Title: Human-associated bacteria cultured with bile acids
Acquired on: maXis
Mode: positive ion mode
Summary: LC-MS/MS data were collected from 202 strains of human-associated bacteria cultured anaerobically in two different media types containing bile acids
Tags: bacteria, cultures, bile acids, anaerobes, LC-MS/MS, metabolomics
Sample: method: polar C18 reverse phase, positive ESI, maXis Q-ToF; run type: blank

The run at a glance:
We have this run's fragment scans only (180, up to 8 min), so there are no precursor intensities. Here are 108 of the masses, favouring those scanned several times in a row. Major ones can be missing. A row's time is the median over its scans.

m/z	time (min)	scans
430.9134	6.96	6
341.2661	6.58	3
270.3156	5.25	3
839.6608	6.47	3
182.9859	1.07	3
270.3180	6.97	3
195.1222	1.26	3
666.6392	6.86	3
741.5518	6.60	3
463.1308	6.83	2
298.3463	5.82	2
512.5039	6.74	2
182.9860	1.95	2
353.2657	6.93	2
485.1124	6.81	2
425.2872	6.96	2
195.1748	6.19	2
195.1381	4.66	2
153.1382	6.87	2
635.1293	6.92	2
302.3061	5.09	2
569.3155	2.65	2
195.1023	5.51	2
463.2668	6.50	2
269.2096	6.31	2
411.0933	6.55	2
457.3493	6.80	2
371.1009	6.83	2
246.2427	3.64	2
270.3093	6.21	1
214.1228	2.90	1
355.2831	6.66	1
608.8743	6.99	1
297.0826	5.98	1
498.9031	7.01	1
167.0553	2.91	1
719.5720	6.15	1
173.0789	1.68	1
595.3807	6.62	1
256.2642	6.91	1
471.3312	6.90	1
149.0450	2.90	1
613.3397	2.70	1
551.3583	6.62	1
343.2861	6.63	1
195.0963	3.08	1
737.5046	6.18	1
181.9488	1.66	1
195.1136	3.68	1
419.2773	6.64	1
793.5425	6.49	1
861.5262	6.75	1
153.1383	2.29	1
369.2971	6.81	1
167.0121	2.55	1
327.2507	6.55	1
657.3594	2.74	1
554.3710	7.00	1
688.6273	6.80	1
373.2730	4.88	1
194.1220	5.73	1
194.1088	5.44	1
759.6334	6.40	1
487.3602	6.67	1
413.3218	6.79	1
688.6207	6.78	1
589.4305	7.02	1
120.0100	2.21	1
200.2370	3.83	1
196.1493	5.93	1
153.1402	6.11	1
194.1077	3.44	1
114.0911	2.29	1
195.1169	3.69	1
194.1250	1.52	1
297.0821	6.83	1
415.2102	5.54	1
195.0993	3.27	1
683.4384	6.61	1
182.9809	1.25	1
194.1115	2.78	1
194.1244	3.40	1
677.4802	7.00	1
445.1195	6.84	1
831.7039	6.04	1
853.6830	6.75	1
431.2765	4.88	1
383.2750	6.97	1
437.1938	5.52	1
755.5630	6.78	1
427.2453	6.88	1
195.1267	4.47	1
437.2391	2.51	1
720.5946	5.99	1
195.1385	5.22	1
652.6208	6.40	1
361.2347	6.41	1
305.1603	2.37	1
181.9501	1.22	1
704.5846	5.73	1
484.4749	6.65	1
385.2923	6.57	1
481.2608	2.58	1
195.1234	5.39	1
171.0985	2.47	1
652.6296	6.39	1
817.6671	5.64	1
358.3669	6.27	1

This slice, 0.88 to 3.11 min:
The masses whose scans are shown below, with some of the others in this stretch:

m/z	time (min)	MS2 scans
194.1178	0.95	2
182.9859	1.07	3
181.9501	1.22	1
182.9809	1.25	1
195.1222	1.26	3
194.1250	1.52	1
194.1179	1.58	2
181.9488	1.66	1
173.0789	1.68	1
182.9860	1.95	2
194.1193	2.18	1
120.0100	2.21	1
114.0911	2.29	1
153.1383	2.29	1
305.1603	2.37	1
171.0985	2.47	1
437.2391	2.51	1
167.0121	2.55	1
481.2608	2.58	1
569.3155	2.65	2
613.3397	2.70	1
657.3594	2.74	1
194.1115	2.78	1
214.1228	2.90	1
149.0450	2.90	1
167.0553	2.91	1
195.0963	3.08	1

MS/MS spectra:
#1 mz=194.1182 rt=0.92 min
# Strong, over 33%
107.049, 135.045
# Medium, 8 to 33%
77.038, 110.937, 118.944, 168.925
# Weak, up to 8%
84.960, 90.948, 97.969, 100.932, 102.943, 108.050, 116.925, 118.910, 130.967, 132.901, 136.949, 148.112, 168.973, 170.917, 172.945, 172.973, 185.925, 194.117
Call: Ion formula C11H16NO2+; adduct and structure open.

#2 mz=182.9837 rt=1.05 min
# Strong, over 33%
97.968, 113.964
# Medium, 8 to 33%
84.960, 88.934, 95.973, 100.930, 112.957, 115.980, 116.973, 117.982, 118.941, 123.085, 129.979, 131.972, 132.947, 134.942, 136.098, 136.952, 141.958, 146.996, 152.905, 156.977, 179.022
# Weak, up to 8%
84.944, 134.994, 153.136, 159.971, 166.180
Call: Likely inorganic or metal-containing ion.

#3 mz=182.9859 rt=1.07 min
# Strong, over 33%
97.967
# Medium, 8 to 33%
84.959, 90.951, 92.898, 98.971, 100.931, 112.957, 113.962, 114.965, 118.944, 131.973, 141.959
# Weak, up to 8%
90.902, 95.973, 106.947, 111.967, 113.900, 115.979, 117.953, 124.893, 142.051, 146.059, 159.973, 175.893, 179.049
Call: Likely inorganic or metal-containing ion.

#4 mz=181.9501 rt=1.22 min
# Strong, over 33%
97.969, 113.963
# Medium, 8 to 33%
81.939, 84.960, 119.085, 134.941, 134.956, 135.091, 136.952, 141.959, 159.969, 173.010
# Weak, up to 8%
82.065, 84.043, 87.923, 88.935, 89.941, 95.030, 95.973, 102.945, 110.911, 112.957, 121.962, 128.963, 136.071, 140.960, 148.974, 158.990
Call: Likely inorganic or metal-containing ion.

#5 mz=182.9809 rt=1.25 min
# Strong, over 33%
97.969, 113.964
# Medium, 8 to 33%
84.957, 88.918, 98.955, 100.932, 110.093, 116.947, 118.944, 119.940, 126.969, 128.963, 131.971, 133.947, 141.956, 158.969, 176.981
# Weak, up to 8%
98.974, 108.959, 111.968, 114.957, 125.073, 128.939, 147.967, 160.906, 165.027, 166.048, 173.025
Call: Likely inorganic or metal-containing ion.

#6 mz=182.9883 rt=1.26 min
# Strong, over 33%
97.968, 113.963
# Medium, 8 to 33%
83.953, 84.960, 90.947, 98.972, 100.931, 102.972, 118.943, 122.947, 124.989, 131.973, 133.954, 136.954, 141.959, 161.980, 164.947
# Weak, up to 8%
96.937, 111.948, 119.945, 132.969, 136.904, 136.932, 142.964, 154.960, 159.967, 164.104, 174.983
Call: Likely inorganic or metal-containing ion.

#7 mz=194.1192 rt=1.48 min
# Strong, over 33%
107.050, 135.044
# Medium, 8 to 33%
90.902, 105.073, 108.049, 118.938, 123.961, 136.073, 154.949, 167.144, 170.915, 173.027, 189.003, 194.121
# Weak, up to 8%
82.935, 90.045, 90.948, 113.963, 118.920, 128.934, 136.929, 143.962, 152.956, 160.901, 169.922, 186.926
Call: Fragments with one fitting formula: 107.050 C7H7O+.

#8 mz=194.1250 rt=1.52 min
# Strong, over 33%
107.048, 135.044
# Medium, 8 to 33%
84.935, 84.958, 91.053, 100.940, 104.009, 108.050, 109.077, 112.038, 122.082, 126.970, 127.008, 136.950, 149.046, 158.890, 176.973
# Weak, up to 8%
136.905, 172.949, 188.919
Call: Fragments with one fitting formula: 122.082 C4H12NO3+.

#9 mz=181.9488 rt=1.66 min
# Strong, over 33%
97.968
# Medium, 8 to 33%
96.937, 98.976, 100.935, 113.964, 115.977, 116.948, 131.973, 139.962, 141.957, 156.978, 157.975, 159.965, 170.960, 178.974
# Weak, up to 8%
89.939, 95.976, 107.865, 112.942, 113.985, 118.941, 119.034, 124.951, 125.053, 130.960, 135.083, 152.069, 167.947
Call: Likely inorganic or metal-containing ion.

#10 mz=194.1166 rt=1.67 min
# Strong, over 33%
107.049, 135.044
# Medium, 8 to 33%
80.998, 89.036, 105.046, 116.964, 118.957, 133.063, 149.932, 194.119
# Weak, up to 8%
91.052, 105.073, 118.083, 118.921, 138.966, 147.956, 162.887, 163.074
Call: Tentative composition C11H16NO2+.
Peak formulas, by exact mass:
80.998 C4HO2+
107.049 C7H7O+ (loss of C4H9NO)
135.044 C8H7O2+ (loss of C3H9N)
163.074 C10H11O2+ (loss of CH5N)
194.119 C11H16NO2+ (precursor)

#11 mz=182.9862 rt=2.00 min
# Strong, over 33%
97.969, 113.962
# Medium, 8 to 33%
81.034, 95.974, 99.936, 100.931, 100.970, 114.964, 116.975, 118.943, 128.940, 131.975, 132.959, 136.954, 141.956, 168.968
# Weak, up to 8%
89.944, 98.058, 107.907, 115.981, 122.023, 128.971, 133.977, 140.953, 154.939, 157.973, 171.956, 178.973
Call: Likely inorganic or metal-containing ion.

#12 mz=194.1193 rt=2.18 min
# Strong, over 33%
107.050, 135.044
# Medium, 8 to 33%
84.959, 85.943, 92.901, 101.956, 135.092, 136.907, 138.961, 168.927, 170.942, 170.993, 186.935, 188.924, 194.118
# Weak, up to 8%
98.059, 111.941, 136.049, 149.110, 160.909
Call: Fragments with one fitting formula: 107.050 C7H7O+.

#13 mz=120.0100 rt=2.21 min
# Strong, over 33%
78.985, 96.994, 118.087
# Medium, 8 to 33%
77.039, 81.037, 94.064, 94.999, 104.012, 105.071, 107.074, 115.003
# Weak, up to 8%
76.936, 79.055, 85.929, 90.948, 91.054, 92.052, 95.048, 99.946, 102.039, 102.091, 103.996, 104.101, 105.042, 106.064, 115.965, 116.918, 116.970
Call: No confident match or formula.

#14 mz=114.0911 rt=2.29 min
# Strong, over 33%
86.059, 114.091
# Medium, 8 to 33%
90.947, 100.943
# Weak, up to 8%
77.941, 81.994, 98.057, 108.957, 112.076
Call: Ion formula C6H12NO+; adduct and structure open.
Peak formulas, by exact mass:
86.059 C4H8NO+ (loss of C2H4)
114.091 C6H12NO+ (precursor)

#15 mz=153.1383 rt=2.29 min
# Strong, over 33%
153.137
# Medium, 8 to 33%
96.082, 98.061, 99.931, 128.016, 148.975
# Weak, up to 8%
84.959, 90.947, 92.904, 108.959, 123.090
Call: Tentative composition C9H17N2+.

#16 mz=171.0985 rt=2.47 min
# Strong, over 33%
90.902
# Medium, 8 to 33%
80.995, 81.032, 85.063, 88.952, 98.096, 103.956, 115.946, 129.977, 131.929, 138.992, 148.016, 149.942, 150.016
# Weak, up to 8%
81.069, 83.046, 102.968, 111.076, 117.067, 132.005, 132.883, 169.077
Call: Fragments with one fitting formula: 98.096 C6H12N+.

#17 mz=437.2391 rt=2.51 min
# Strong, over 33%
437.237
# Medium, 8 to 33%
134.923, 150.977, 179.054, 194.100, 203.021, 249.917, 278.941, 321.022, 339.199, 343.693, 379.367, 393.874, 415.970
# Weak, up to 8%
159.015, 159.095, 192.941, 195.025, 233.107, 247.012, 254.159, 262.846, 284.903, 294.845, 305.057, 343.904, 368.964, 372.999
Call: Tentative composition C19H34N4NaO6+. Another ion of the same compound would help confirm this.

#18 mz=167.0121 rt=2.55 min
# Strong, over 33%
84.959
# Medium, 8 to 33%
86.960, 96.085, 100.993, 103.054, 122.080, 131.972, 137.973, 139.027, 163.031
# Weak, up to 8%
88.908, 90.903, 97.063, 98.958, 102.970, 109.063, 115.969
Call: Likely inorganic or metal-containing ion. A better scan would help confirm this.

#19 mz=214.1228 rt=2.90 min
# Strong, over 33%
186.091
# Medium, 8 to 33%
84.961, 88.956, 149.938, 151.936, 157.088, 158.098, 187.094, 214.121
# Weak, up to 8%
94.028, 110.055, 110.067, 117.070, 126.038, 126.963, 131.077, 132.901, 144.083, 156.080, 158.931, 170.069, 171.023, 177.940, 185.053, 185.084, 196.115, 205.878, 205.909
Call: Likely formula C14H15NO ([M+H]+, ion C14H16NO+).
Peak formulas, by exact mass:
94.028 C5H4NO+
117.070 C9H9+ (loss of C5H7NO)
157.088 C11H11N+•
186.091 C12H12NO+ (loss of C2H4)
214.121 C14H16NO+ (precursor)

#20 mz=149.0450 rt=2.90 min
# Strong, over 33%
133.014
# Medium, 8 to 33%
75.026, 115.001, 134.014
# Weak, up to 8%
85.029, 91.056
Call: Likely formula C6H12S2 ([M+H]+, ion C6H13S2+). A better scan would help confirm this.
Peak formulas, by exact mass:
75.026 C3H7S+ (loss of C3H6S)
133.014 C5H9S2+ (loss of CH4)
Ranked candidates for C6H12S2 [M+H]+:
Allyl propyl disulfide, C=CCSSCCC 23%
1-Propenyl propyl disulfide, CC=CSSCCC 4%
other 73%

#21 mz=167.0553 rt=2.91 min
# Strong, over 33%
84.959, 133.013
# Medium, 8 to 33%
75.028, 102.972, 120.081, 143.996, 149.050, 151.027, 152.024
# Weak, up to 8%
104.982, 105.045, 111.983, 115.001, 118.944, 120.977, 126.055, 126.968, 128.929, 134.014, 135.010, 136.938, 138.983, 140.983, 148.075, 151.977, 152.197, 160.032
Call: Tentative composition C5H11O6+. A better scan would help confirm this. Some main peaks are unassigned, so the spectrum may be mixed.

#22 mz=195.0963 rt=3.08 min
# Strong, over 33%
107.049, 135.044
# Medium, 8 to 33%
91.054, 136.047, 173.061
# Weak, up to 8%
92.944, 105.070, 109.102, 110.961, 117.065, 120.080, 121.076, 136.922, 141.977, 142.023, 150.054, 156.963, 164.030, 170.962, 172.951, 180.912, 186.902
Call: Fragments with one fitting formula: 105.070 C8H9+, 91.054 C7H7+.

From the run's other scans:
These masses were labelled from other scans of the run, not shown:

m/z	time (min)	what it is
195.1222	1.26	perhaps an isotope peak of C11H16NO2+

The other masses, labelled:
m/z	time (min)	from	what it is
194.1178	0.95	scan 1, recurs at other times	probably C11H16NO2+ (perhaps background, or a peak's tail)
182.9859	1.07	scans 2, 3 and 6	probably an inorganic or metal-containing ion
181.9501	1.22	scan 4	probably an inorganic or metal-containing ion
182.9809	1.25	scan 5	probably an inorganic or metal-containing ion
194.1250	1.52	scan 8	unknown
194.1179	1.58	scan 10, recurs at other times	tentatively C11H16NO2+ (perhaps background, or a peak's tail)
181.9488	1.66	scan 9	probably an inorganic or metal-containing ion
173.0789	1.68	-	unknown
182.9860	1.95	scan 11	probably an inorganic or metal-containing ion
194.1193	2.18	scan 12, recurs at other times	unknown (perhaps background, or a peak's tail)
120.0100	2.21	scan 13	unknown
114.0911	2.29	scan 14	C6H12NO+
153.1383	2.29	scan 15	tentatively C9H17N2+
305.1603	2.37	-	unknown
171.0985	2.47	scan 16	unknown
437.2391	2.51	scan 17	tentatively C19H34N4NaO6+
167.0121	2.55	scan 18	probably an inorganic or metal-containing ion
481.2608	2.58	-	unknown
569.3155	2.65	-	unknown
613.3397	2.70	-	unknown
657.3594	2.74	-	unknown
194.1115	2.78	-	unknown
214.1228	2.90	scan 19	probably C14H15NO [M+H]+
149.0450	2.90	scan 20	probably C6H12S2 [M+H]+
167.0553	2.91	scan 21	tentatively C5H11O6+ (the spectrum may be mixed)
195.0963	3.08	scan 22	unknown